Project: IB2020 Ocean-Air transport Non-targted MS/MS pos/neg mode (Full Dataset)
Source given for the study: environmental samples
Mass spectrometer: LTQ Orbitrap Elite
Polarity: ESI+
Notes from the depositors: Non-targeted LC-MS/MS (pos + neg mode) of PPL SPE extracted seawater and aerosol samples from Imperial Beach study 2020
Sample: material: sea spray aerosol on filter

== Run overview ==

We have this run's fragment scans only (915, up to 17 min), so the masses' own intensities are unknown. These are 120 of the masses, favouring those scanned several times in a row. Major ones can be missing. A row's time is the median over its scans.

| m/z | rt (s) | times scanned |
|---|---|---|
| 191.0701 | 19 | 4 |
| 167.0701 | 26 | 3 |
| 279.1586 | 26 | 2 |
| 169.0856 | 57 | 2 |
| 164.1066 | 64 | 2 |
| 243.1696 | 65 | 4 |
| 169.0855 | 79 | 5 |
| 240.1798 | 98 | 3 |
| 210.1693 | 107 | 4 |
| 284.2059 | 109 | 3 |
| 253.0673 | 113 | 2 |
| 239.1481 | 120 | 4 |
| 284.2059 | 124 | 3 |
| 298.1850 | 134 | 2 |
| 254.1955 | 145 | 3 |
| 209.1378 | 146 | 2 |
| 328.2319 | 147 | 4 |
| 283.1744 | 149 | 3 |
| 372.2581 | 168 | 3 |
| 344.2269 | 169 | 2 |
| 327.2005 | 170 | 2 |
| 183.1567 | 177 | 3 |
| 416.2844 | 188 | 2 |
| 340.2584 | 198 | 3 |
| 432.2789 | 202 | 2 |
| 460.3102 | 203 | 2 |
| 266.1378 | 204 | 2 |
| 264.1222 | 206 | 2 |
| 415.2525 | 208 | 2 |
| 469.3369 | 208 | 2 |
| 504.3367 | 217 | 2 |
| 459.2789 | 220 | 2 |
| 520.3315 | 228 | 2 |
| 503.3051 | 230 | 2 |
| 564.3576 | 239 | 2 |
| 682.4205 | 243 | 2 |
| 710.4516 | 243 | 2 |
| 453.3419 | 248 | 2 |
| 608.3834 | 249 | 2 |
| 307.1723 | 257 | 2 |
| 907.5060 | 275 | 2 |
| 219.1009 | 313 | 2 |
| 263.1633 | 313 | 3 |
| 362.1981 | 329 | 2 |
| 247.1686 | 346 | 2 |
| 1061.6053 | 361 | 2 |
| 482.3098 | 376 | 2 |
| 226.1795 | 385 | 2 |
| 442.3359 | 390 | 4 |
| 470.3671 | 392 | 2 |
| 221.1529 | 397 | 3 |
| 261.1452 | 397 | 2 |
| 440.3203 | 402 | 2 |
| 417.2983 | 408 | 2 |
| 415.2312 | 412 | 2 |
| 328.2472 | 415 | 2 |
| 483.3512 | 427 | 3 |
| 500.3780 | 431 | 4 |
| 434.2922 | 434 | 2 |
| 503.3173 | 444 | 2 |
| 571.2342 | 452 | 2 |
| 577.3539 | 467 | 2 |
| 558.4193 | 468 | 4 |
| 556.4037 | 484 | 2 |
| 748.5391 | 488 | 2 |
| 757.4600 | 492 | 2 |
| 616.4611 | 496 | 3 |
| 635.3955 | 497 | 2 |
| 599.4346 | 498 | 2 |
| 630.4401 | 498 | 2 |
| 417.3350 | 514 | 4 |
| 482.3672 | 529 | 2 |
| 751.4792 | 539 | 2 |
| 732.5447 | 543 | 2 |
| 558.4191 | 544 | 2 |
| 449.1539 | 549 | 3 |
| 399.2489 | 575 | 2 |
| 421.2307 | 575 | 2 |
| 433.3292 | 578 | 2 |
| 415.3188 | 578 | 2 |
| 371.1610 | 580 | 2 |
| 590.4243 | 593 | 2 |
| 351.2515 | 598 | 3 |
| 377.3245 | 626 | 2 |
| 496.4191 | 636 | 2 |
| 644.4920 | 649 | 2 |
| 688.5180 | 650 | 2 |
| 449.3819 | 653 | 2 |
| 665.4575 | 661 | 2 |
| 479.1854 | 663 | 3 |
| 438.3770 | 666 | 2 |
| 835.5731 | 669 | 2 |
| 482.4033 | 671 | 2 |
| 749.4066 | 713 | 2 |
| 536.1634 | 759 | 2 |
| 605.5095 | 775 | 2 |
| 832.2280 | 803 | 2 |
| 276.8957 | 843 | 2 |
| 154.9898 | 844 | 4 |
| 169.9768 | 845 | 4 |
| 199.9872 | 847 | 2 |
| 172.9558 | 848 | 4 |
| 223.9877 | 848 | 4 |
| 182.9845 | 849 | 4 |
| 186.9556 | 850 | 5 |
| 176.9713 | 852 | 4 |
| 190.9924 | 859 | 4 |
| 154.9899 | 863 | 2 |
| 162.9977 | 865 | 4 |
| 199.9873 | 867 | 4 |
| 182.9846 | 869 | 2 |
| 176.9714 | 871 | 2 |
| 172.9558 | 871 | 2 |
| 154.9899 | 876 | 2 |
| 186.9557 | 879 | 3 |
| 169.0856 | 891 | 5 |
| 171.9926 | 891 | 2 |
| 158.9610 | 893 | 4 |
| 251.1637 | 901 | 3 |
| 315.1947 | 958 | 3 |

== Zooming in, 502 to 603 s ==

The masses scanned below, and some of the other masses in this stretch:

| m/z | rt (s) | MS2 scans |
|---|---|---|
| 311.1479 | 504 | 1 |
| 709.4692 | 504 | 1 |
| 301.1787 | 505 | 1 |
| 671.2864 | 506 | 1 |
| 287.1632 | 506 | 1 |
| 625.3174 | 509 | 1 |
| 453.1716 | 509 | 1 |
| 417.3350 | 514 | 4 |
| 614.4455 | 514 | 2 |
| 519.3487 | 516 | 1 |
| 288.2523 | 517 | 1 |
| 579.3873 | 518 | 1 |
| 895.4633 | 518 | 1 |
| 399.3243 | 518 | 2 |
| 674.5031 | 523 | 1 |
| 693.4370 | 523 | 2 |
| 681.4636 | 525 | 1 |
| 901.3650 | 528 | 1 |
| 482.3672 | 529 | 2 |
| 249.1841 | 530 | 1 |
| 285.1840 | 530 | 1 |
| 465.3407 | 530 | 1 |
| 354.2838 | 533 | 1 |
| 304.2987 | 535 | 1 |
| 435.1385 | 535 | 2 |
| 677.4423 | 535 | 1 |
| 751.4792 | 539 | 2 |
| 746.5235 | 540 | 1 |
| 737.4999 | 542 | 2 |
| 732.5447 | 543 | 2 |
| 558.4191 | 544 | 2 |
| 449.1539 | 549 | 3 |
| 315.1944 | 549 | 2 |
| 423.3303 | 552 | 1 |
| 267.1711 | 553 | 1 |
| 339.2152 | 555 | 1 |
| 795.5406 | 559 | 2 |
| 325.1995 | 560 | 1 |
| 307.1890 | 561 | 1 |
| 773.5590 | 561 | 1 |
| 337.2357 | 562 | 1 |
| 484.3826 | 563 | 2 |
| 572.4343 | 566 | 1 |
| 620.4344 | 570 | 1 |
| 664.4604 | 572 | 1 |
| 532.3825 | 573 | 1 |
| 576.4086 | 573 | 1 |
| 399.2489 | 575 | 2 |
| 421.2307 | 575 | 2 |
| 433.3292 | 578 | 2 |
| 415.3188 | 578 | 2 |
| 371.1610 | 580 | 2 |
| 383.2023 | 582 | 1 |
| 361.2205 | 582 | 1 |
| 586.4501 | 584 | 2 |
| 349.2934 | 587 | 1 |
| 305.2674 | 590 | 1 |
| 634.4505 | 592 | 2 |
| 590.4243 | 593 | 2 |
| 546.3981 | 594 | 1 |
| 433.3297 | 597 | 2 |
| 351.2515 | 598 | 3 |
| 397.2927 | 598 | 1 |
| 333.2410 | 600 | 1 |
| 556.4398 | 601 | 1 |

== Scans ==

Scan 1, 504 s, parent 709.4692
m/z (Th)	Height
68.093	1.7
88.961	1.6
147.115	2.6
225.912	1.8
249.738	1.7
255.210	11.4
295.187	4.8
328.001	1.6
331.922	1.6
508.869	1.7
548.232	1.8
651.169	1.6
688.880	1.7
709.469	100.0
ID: Ion formula probably C34H70NaO13+. This ion alone may not settle the call.
Peak formulas, by exact mass: 147.115 C11H15+; 255.210 C19H27+; 709.469 C34H70NaO13+ (precursor)

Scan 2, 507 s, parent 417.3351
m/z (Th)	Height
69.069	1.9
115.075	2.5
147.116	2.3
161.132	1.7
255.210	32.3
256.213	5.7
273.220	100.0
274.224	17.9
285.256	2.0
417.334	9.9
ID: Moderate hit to Tigogenin, C1CC2C(CCC3(C)C2CC2OC4(CCC(C)CO4)C(C)C23)C2(C)CCC(O)CC12; C27H44O3 as [M+H]+. The formula is firmer than the structure.
Peak formulas, by exact mass: 69.069 C5H9+; 115.075 C6H11O2+; 147.116 C11H15+; 161.132 C12H17+; 255.210 C19H27+ loss of C8H18O3; 273.220 C19H29O+ loss of C8H16O2; 285.256 C21H33+ loss of C6H12O3; 417.334 C27H45O3+ (precursor)

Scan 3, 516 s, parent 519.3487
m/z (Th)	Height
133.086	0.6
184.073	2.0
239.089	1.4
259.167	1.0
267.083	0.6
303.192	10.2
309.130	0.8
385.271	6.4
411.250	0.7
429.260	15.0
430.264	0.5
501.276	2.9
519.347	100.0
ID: Ion formula probably C25H52NaO9+. This ion alone may not settle the call.

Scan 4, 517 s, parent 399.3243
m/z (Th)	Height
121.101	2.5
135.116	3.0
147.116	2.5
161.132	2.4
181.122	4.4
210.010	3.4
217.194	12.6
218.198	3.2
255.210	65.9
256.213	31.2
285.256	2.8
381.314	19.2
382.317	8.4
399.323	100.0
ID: Likely formula C27H42O2 ([M+H]+, ion C27H43O2+).
Structure candidates, most likely first: Tigogenin, CC1CCC2(OC1)OC1CC3C4CCC5CC(O)CCC5(C)C4CCC3(C)C1C2C as [M+H-H2O]+: 0.07; CC1CCC2(OC1)OC1CC3C4CCC5C=CCCC5(C)C4CCC3(C)C1C2C as [M+H]+ (in silico): 0.06; something else: 0.87
Peak formulas, by exact mass: 135.116 C10H15+; 181.122 C11H17O2+; 217.194 C16H25+ loss of C11H18O2; 255.210 C19H27+ loss of C8H16O2; 285.256 C21H33+ loss of C6H10O2; 381.314 C27H41O+ loss of H2O; 399.323 C27H43O2+ (precursor)

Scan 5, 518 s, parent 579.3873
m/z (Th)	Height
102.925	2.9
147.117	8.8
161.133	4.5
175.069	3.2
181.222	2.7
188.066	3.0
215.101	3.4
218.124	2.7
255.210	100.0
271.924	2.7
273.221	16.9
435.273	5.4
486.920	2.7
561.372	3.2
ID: [M+H]+ of C33H54O8; a weak lead is Timosaponin a1, CC1CCC2(OC1)OC1CC3C4CCC5CC(OC6OC(CO)C(O)C(O)C6O)CCC5(C)C4CCC3(C)C1C2C or something close to it.
Structure candidates for C33H54O8 [M+H]+, most likely first: Timosaponin a1, CC1CCC2(OC1)OC1CC3C4CCC5CC(OC6OC(CO)C(O)C(O)C6O)CCC5(C)C4CCC3(C)C1C2C: 0.26; CC1CCC2(OC1)OC1CC3C4CCC5CC(OC(O)C(O)=C(O)C(O)CCO)CCC5(C)C4CCC3(C)C1C2C: 0.04; CC(CCC1(O)OC2CC3C4CC=C5CCCCC5(C)C4CCC3(C)C2C1C)COC1OC(CO)C(O)C(O)C1O: 0.03; CC(C)C=CC1(O)OC2CC3C4CCC5CC(OC6OC(CO)C(O)C(O)C6O)CCC5(C)C4CCC3(C)C2C1C: 0.03; something else: 0.64
Peak formulas, by exact mass: 147.117 C11H15+; 161.133 C12H17+; 255.210 C19H27+; 273.221 C19H29O+; 435.273 C25H39O6+ loss of C8H16O2

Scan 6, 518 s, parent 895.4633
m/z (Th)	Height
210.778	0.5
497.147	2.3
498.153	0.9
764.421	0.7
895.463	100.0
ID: Ion formula probably C44H72NaO17+.

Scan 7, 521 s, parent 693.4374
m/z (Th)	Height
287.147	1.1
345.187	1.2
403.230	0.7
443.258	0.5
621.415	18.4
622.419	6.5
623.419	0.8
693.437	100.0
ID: Ion formula probably C33H66NaO13+.
Structure candidates for C33H66O13 [M+Na]+, most likely first: CC(O)COC(C)COC(C)COC(C)COC(C)COC(C)COC(C)COC(C)COC(C)COC(C)COCCC(=O)O: 0.49; something else: 0.51
Peak formulas, by exact mass: 287.147 C14H23O6+; 345.187 C15H30NaO7+; 621.415 C30H62NaO11+ loss of C3H4O2; 693.437 C33H66NaO13+ (precursor)

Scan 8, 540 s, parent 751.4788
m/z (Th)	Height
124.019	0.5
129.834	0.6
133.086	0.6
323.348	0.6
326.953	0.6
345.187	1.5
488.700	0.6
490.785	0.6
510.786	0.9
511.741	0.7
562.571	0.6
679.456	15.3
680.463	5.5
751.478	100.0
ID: The ion is C44H68N2O6P+. This scan alone may not settle the call.
Peak formulas, by exact mass: 679.456 C41H64N2O4P+ loss of C3H4O2; 680.463 C41H65N2O4P+•; 751.478 C44H68N2O6P+ (precursor)

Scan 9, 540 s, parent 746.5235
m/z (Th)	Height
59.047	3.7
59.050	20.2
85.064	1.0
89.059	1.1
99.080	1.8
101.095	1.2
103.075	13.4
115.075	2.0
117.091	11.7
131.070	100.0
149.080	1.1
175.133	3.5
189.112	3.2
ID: Likely formula C36H72O14 ([M+NH4]+, ion C36H76NO14+).
Structure candidates for C36H72O14 [M+NH4]+, most likely first: CC(O)COC(C)COC(C)COC(C)COC(C)COC(C)COC(C)COC(C)COC(C)COC(C)COC(C)COC(C)C(=O)O (in silico): 0.10; CC(O)COC(C)COC(C)COC(C)COC(C)COC(C)COC(C)COC(C)COC(C)COC(C)COC(C)COCCC(=O)O: 0.05; something else: 0.85
Peak formulas, by exact mass: 59.050 C3H7O+; 103.075 C5H11O2+; 117.091 C6H13O2+; 131.070 C6H11O3+

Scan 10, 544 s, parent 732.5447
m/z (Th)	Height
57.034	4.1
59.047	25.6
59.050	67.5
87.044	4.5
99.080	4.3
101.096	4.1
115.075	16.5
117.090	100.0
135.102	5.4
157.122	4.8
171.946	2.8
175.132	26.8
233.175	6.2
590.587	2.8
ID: Likely PPG (12), CC(O)COC(C)COC(C)COC(C)COC(C)COC(C)COC(C)COC(C)COC(C)COC(C)COC(C)COC(C)CO (C36H74O13, [M+NH4]+). Likely class: Organooxygen compounds.
Structure candidates for C36H74O13 [M+NH4]+, most likely first: PPG (12), CC(O)COC(C)COC(C)COC(C)COC(C)COC(C)COC(C)COC(C)COC(C)COC(C)COC(C)COC(C)CO: 0.87; something else: 0.13
Peak formulas, by exact mass: 57.034 C3H5O+; 59.050 C3H7O+; 87.044 C4H7O2+; 99.080 C6H11O+; 101.096 C6H13O+; 115.075 C6H11O2+; 117.090 C6H13O2+; 135.102 C6H15O3+; 157.122 C9H17O2+; 175.132 C9H19O3+

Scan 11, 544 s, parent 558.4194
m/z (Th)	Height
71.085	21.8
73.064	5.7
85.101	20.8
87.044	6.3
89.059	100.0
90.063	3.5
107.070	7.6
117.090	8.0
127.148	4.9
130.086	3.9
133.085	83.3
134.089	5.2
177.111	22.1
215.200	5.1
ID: [M+NH4]+ of C27H56O10; best candidate, uncertain: CCCCCCCCCOCCOCCOCCOCCOCCOCCOCCOCCOCCO. Likely class: Organooxygen compounds.
Structure candidates for C27H56O10 [M+NH4]+, most likely first: CCCCCCCCCOCCOCCOCCOCCOCCOCCOCCOCCOCCO: 0.55; something else: 0.45
Peak formulas, by exact mass: 71.085 C5H11+; 73.064 C4H9O+; 85.101 C6H13+; 87.044 C4H7O2+; 89.059 C4H9O2+; 107.070 C4H11O3+; 117.090 C6H13O2+; 127.148 C9H19+; 133.085 C6H13O3+; 177.111 C8H17O4+; 215.200 C13H27O2+

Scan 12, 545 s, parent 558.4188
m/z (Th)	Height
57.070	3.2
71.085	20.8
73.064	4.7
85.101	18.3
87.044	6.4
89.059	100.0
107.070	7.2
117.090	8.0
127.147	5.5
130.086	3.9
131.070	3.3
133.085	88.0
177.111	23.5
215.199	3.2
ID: [M+NH4]+ of C27H56O10; best candidate, uncertain: CCCCCCCCCOCCOCCOCCOCCOCCOCCOCCOCCOCCO. Likely class: Organooxygen compounds.
Structure candidates for C27H56O10 [M+NH4]+, most likely first: CCCCCCCCCOCCOCCOCCOCCOCCOCCOCCOCCOCCO: 0.54; something else: 0.46
Peak formulas, by exact mass: 71.085 C5H11+; 73.064 C4H9O+; 85.101 C6H13+; 87.044 C4H7O2+; 89.059 C4H9O2+; 107.070 C4H11O3+; 117.090 C6H13O2+; 127.147 C9H19+; 133.085 C6H13O3+; 177.111 C8H17O4+

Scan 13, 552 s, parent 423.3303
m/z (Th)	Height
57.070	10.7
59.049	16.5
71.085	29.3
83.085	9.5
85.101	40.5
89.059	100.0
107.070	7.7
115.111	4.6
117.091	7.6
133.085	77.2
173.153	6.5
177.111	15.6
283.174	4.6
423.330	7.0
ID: [M+H]+ of C22H46O7; a weak lead is CCCCCCCCCCOCCOCCOCCOCCOCCOCCO or something close to it.
Peak formulas, by exact mass: 57.070 C4H9+; 59.049 C3H7O+; 71.085 C5H11+; 83.085 C6H11+; 85.101 C6H13+; 89.059 C4H9O2+; 107.070 C4H11O3+; 115.111 C7H15O+; 117.091 C6H13O2+; 133.085 C6H13O3+; 173.153 C10H21O2+; 177.111 C8H17O4+; 283.174 C12H27O7+ loss of C10H20; 423.330 C22H47O7+ (precursor)

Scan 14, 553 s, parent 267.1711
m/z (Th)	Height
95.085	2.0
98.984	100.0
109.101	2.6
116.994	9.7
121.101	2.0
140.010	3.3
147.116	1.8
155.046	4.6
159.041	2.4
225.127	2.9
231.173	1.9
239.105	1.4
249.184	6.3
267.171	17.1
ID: Likely Tributyl phosphate, CCCCOP(=O)(OCCCC)OCCCC (C12H27O4P, [M+H]+).
Structure candidates for C12H27O4P [M+H]+, most likely first: Tributyl phosphate, CCCCOP(=O)(OCCCC)OCCCC: 0.83; something else: 0.17
Peak formulas, by exact mass: 98.984 H4O4P+ loss of C12H24; 155.046 C4H12O4P+ loss of C8H16; 267.171 C12H28O4P+ (precursor)

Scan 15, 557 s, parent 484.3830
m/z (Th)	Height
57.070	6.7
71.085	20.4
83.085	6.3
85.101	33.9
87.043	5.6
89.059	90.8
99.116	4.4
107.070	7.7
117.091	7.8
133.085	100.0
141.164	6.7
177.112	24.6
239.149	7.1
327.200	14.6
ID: [M+NH4]+ of C24H50O8; a weak lead is CCCCCCCCCCOCCOCCOCCOCCOCCOCCOCCO or something close to it.
Peak formulas, by exact mass: 57.070 C4H9+; 71.085 C5H11+; 83.085 C6H11+; 85.101 C6H13+; 87.043 C4H7O2+; 89.059 C4H9O2+; 99.116 C7H15+; 107.070 C4H11O3+; 117.091 C6H13O2+; 133.085 C6H13O3+; 141.164 C10H21+; 177.112 C8H17O4+; 239.149 C10H23O6+; 327.200 C14H31O8+ loss of C10H23N

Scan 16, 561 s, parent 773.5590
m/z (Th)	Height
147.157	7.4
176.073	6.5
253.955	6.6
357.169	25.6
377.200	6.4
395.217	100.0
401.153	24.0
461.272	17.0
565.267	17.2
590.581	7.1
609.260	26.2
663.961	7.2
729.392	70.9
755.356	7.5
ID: Ion formula probably C39H81O14+. This scan alone may not settle the call. Some main peaks are unassigned, so the spectrum may be mixed.

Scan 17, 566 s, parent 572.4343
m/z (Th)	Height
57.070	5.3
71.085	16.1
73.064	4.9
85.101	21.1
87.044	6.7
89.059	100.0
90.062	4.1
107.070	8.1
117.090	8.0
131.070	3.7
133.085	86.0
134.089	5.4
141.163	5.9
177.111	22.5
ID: [M+NH4]+ of C28H58O10; a weak lead is CCCCCCCCCCOCCOCCOCCOCCOCCOCCOCCOCCOCCO or something close to it.
Peak formulas, by exact mass: 57.070 C4H9+; 71.085 C5H11+; 73.064 C4H9O+; 85.101 C6H13+; 87.044 C4H7O2+; 89.059 C4H9O2+; 107.070 C4H11O3+; 117.090 C6H13O2+; 133.085 C6H13O3+; 141.163 C10H21+; 177.111 C8H17O4+

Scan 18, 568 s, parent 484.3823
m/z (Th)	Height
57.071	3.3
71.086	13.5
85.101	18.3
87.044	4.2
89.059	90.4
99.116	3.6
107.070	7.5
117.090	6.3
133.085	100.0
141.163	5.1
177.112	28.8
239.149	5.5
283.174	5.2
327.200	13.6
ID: [M+NH4]+ of C24H50O8; a weak lead is CCCCCCCCCCOCCOCCOCCOCCOCCOCCOCCO or something close to it. Likely class: Organooxygen compounds.
Peak formulas, by exact mass: 71.086 C5H11+; 85.101 C6H13+; 87.044 C4H7O2+; 89.059 C4H9O2+; 107.070 C4H11O3+; 117.090 C6H13O2+; 133.085 C6H13O3+; 141.163 C10H21+; 177.112 C8H17O4+; 239.149 C10H23O6+; 283.174 C12H27O7+; 327.200 C14H31O8+ loss of C10H23N

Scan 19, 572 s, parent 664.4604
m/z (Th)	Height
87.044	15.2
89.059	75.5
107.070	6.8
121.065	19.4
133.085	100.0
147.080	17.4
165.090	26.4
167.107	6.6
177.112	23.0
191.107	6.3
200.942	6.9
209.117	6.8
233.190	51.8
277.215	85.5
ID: [M+NH4]+ of C34H62O11; a weak lead is Oxtoxynol-10, CC(C)(C)CC(C)(C)c1ccc(OCCOCCOCCOCCOCCOCCOCCOCCOCCOCCO)cc1 or something close to it.
Structure candidates for C34H62O11 [M+NH4]+, most likely first: Oxtoxynol-10, CC(C)(C)CC(C)(C)c1ccc(OCCOCCOCCOCCOCCOCCOCCOCCOCCOCCO)cc1: 0.39; CCCCCCCCc1ccc(OCCOCCOCCOCCOCCOCCOCCOCCOCCOCCO)cc1: 0.06; CCCCCC(C)(C)c1ccc(OCCOCCOCCOCCOCCOCCOCCOCCOCCOCCO)cc1: 0.04; something else: 0.51
Peak formulas, by exact mass: 87.044 C4H7O2+; 89.059 C4H9O2+; 107.070 C4H11O3+; 121.065 C8H9O+; 133.085 C6H13O3+; 147.080 C10H11O+; 165.090 C10H13O2+; 191.107 C12H15O2+; 209.117 C12H17O3+; 233.190 C16H25O+; 277.215 C18H29O2+

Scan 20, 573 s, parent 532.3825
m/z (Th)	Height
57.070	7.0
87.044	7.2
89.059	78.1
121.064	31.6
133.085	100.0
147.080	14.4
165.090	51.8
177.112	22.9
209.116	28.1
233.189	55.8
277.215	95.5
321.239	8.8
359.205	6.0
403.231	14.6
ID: Likely CC(C)(C)CC(C)(C)c1ccc(OCCOCCOCCOCCOCCOCCOCCO)cc1 (C28H50O8, [M+NH4]+). Likely class: Benzene and substituted derivatives.
Structure candidates for C28H50O8 [M+NH4]+, most likely first: CC(C)(C)CC(C)(C)c1ccc(OCCOCCOCCOCCOCCOCCOCCO)cc1: 0.74; something else: 0.26
Peak formulas, by exact mass: 57.070 C4H9+; 87.044 C4H7O2+; 121.064 C8H9O+; 147.080 C10H11O+; 165.090 C10H13O2+; 209.116 C12H17O3+; 233.189 C16H25O+; 277.215 C18H29O2+; 359.205 C18H31O7+ loss of C10H23NO; 403.231 C20H35O8+ loss of C8H19N

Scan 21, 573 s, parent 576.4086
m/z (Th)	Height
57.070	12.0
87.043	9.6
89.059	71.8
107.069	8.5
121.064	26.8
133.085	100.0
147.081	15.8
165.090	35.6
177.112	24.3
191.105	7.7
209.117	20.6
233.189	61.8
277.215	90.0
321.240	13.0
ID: [M+NH4]+ of C30H54O9; best candidate, uncertain: Anapoe-X-114, CC(C)(C)CC(C)(C)c1ccc(OCCOCCOCCOCCOCCOCCOCCOCCO)cc1.
Structure candidates for C30H54O9 [M+NH4]+, most likely first: Anapoe-X-114, CC(C)(C)CC(C)(C)c1ccc(OCCOCCOCCOCCOCCOCCOCCOCCO)cc1: 0.51; CCCCCCCCc1ccc(OCCOCCOCCOCCOCCOCCOCCOCCO)cc1: 0.11; something else: 0.38
Peak formulas, by exact mass: 57.070 C4H9+; 87.043 C4H7O2+; 89.059 C4H9O2+; 107.069 C4H11O3+; 121.064 C8H9O+; 133.085 C6H13O3+; 147.081 C10H11O+; 165.090 C10H13O2+; 177.112 C8H17O4+; 191.105 C12H15O2+; 209.117 C12H17O3+; 233.189 C16H25O+; 277.215 C18H29O2+

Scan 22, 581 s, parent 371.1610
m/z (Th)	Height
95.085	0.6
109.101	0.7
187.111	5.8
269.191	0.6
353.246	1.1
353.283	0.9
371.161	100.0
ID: Ion formula probably C20H28KO4+. This ion alone may not settle the call.
Peak formulas, by exact mass: 95.085 C7H11+; 109.101 C8H13+; 187.111 C13H15O+ loss of C7H13KO3; 371.161 C20H28KO4+ (precursor)

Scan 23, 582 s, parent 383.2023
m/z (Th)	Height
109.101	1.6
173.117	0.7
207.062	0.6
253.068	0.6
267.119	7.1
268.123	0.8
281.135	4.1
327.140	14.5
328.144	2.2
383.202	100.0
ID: Likely Tributyl citrate, CCCCOC(=O)CC(O)(CC(=O)OCCCC)C(=O)OCCCC (C18H32O7, [M+Na]+).
Structure candidates for C18H32O7 [M+Na]+, most likely first: Tributyl citrate, CCCCOC(=O)CC(O)(CC(=O)OCCCC)C(=O)OCCCC: 0.86; tris(2-methylpropyl) 2-hydroxypropane-1,2,3-tricarboxylate, CC(C)COC(=O)CC(O)(CC(=O)OCC(C)C)C(=O)OCC(C)C: 0.06; something else: 0.08
Peak formulas, by exact mass: 109.101 C8H13+; 173.117 C9H17O3+; 207.062 C9H12NaO4+ loss of C9H20O3; 253.068 C10H14NaO6+ loss of C8H18O; 267.119 C12H20NaO5+ loss of C6H12O2; 281.135 C13H22NaO5+ loss of C5H10O2; 327.140 C14H24NaO7+ loss of C4H8; 383.202 C18H32NaO7+ (precursor)

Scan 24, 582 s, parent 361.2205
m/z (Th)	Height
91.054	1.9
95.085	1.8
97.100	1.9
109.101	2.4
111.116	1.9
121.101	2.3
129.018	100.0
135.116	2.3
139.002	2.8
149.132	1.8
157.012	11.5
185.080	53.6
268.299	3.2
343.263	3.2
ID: Comes out with scan 23, and together they fit one molecule, C18H32O7, as [M+Na]+ there and [M+H]+ here. Likely Tributyl citrate, CCCCOC(=O)CC(O)(CC(=O)OCCCC)C(=O)OCCCC (C18H32O7, [M+H]+).
Structure candidates for C18H32O7 [M+H]+, most likely first: Tributyl citrate, CCCCOC(=O)CC(O)(CC(=O)OCCCC)C(=O)OCCCC: 0.80; tris(2-methylpropyl) 2-hydroxypropane-1,2,3-tricarboxylate, CC(C)COC(=O)CC(O)(CC(=O)OCC(C)C)C(=O)OCC(C)C: 0.05; something else: 0.15
Peak formulas, by exact mass: 129.018 C5H5O4+; 157.012 C6H5O5+; 185.080 C9H13O4+ loss of C9H20O3

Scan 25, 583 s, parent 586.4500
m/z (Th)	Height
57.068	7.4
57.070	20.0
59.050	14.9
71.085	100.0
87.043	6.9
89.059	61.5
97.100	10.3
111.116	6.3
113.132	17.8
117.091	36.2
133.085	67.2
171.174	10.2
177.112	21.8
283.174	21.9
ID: [M+NH4]+ of C29H60O10; a weak lead is CCCCCCCCCCCOCCOCCOCCOCCOCCOCCOCCOCCOCCO or something close to it.
Peak formulas, by exact mass: 57.070 C4H9+; 59.050 C3H7O+; 71.085 C5H11+; 87.043 C4H7O2+; 89.059 C4H9O2+; 97.100 C7H13+; 111.116 C8H15+; 113.132 C8H17+; 117.091 C6H13O2+; 133.085 C6H13O3+; 171.174 C11H23O+; 177.112 C8H17O4+; 283.174 C12H27O7+

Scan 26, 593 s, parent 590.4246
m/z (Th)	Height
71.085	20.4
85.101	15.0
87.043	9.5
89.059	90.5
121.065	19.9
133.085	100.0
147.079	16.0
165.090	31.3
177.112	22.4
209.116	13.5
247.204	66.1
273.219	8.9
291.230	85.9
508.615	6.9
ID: [M+NH4]+ of C31H56O9; a weak lead is CCCCCCCCCc1ccc(OCCOCCOCCOCCOCCOCCOCCOCCO)cc1 or something close to it. Likely class: Phenol ethers.
Structure candidates for C31H56O9 [M+NH4]+, most likely first: CCCCCCCCCc1ccc(OCCOCCOCCOCCOCCOCCOCCOCCO)cc1: 0.30; CCCCCCC(C)(C)c1ccc(OCCOCCOCCOCCOCCOCCOCCOCCO)cc1: 0.20; something else: 0.50
Peak formulas, by exact mass: 71.085 C5H11+; 85.101 C6H13+; 87.043 C4H7O2+; 121.065 C8H9O+; 147.079 C10H11O+; 165.090 C10H13O2+; 209.116 C12H17O3+; 247.204 C17H27O+; 273.219 C19H29O+; 291.230 C19H31O2+

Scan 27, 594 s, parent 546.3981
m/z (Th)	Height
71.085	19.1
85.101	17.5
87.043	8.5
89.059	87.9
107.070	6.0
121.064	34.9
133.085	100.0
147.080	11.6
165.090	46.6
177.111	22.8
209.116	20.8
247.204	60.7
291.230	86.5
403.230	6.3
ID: [M+NH4]+ of C29H52O8; a weak lead is CCCCCCCCCc1ccc(OCCOCCOCCOCCOCCOCCOCCO)cc1 or something close to it.
Structure candidates for C29H52O8 [M+NH4]+, most likely first: CCCCCCCCCc1ccc(OCCOCCOCCOCCOCCOCCOCCO)cc1: 0.22; CCCCCCC(C)(C)c1ccc(OCCOCCOCCOCCOCCOCCOCCO)cc1: 0.18; something else: 0.60
Peak formulas, by exact mass: 71.085 C5H11+; 85.101 C6H13+; 87.043 C4H7O2+; 107.070 C4H11O3+; 121.064 C8H9O+; 147.080 C10H11O+; 165.090 C10H13O2+; 209.116 C12H17O3+; 247.204 C17H27O+; 291.230 C19H31O2+; 403.230 C20H35O8+ loss of C9H21N

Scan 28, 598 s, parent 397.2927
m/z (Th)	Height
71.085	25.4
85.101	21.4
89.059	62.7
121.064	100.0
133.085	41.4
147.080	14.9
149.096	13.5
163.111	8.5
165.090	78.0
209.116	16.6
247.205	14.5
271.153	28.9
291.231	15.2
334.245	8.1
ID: Likely formula C23H40O5 ([M+H]+, ion C23H41O5+).
Structure candidates for C23H40O5 [M+H]+, most likely first: CCCCCCC(C)(C)c1ccc(OCCOCCOCCOCCO)cc1: 0.17; nonoxynol 4, CCCCCCCCCc1ccc(OCCOCCOCCOCCO)cc1: 0.15; something else: 0.68
Peak formulas, by exact mass: 71.085 C5H11+; 85.101 C6H13+; 121.064 C8H9O+; 147.080 C10H11O+; 149.096 C10H13O+; 163.111 C11H15O+; 165.090 C10H13O2+; 209.116 C12H17O3+ loss of C11H24O2; 247.205 C17H27O+ loss of C6H14O4; 271.153 C14H23O5+ loss of C9H18; 291.231 C19H31O2+ loss of C4H10O3

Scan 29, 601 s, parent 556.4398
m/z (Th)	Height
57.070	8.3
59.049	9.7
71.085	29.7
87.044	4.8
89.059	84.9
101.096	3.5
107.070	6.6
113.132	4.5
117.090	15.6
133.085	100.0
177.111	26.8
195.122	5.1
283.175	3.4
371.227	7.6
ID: [M+NH4]+ of C28H58O9; a weak lead is Octaethylene glycol monododecyl ether, CCCCCCCCCCCCOCCOCCOCCOCCOCCOCCOCCOCCO or something close to it. Likely class: Organooxygen compounds.
Peak formulas, by exact mass: 57.070 C4H9+; 59.049 C3H7O+; 71.085 C5H11+; 87.044 C4H7O2+; 89.059 C4H9O2+; 107.070 C4H11O3+; 113.132 C8H17+; 117.090 C6H13O2+; 133.085 C6H13O3+; 177.111 C8H17O4+; 195.122 C8H19O5+; 371.227 C16H35O9+ loss of C12H27N

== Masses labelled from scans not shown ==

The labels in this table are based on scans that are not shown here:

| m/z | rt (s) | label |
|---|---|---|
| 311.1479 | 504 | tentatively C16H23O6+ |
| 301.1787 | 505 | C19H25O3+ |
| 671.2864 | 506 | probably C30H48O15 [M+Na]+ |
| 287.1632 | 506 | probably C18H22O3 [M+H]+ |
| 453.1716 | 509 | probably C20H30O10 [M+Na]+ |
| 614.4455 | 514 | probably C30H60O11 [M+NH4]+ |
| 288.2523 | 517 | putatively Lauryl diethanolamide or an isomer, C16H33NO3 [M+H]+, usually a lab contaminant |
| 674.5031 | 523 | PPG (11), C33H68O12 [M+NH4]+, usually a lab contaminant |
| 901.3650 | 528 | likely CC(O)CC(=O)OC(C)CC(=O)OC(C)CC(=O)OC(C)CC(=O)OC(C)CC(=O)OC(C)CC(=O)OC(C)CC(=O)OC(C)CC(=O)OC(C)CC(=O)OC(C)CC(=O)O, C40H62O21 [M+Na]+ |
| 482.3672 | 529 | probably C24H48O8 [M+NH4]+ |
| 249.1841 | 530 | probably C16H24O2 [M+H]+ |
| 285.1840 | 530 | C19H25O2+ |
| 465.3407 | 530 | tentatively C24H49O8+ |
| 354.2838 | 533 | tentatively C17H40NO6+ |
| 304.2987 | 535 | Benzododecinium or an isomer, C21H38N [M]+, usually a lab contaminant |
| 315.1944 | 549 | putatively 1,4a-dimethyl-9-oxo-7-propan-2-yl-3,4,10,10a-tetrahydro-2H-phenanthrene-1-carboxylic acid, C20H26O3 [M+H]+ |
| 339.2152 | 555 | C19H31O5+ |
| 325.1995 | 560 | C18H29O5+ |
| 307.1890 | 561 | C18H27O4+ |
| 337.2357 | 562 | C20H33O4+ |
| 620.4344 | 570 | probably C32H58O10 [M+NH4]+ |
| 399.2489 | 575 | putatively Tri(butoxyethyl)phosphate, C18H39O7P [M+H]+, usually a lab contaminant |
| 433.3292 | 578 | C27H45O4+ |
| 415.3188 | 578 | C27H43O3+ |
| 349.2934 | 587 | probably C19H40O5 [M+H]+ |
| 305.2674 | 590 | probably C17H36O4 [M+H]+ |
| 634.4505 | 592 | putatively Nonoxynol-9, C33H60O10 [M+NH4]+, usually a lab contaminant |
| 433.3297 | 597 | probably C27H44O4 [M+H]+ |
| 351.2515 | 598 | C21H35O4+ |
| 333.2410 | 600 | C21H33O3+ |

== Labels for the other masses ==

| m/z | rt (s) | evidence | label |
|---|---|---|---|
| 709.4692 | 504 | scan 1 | tentatively C34H70NaO13+ |
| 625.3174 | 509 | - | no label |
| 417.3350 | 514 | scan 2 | tentatively Tigogenin or an isomer, C27H44O3 [M+H]+ |
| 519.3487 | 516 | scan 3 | tentatively C25H52NaO9+ |
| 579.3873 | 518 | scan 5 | tentatively Timosaponin a1 or an isomer, C33H54O8 [M+H]+ |
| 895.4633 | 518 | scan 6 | tentatively C44H72NaO17+ |
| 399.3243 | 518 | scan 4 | probably C27H42O2 [M+H]+ |
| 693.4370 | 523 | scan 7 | tentatively C33H66NaO13+ |
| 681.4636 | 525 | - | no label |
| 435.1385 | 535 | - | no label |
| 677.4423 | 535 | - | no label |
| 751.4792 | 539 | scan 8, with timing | probably C44H68N2O6P+, though it may just be [M+Na]+ of the molecule that gives 746.5235 (C36H72O14) |
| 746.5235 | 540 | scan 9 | probably C36H72O14 [M+NH4]+ |
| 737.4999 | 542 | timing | probably [M+Na]+ of the molecule that gives 732.5447 (likely PPG (12)), usually a lab contaminant |
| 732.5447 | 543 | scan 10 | likely PPG (12), C36H74O13 [M+NH4]+, usually a lab contaminant |
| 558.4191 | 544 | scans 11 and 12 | tentatively CCCCCCCCCOCCOCCOCCOCCOCCOCCOCCOCCOCCO, C27H56O10 [M+NH4]+, usually a lab contaminant |
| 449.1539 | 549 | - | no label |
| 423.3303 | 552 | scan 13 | tentatively CCCCCCCCCCOCCOCCOCCOCCOCCOCCO or an isomer, C22H46O7 [M+H]+, usually a lab contaminant |
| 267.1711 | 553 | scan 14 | likely Tributyl phosphate, C12H27O4P [M+H]+, usually a lab contaminant |
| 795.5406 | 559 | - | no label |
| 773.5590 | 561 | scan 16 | tentatively C39H81O14+ (the spectrum may be mixed) |
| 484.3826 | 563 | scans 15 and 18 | tentatively CCCCCCCCCCOCCOCCOCCOCCOCCOCCOCCO or an isomer, C24H50O8 [M+NH4]+, usually a lab contaminant |
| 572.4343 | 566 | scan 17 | tentatively CCCCCCCCCCOCCOCCOCCOCCOCCOCCOCCOCCOCCO or an isomer, C28H58O10 [M+NH4]+, usually a lab contaminant |
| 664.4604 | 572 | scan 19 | tentatively Oxtoxynol-10 or an isomer, C34H62O11 [M+NH4]+, usually a lab contaminant |
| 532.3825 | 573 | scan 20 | likely CC(C)(C)CC(C)(C)c1ccc(OCCOCCOCCOCCOCCOCCOCCO)cc1, C28H50O8 [M+NH4]+, usually a lab contaminant |
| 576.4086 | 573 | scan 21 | tentatively Anapoe-X-114, C30H54O9 [M+NH4]+, usually a lab contaminant |
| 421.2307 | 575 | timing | probably [M+Na]+ of the molecule that gives 399.2489 (putatively Tri(butoxyethyl)phosphate), usually a lab contaminant |
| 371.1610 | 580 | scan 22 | tentatively C20H28KO4+ |
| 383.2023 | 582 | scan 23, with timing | probably [M+Na]+ of the molecule that gives 361.2205 (likely Tributyl citrate), usually a lab contaminant |
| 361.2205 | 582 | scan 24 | likely Tributyl citrate, C18H32O7 [M+H]+, usually a lab contaminant |
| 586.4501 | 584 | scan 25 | tentatively CCCCCCCCCCCOCCOCCOCCOCCOCCOCCOCCOCCOCCO or an isomer, C29H60O10 [M+NH4]+, usually a lab contaminant |
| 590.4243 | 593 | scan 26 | tentatively CCCCCCCCCc1ccc(OCCOCCOCCOCCOCCOCCOCCOCCO)cc1 or an isomer, C31H56O9 [M+NH4]+, usually a lab contaminant |
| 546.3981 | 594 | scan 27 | tentatively CCCCCCCCCc1ccc(OCCOCCOCCOCCOCCOCCOCCO)cc1 or an isomer, C29H52O8 [M+NH4]+, usually a lab contaminant |
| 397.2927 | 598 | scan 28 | probably C23H40O5 [M+H]+ |
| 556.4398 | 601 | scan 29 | tentatively Octaethylene glycol monododecyl ether or an isomer, C28H58O9 [M+NH4]+, usually a lab contaminant |

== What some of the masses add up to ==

- At 543 s, 2 masses probably come from one molecule, likely PPG (12) (C36H74O13), usually a lab contaminant: 732.5447 [M+NH4]+ and 737.4999 [M+Na]+.
- At 575 s, 2 masses probably come from one molecule, putatively Tri(butoxyethyl)phosphate (C18H39O7P), usually a lab contaminant: 399.2489 [M+H]+ and 421.2307 [M+Na]+.
- At 582 s, 2 masses probably come from one molecule, likely Tributyl citrate (C18H32O7), usually a lab contaminant: 361.2205 [M+H]+ and 383.2023 [M+Na]+.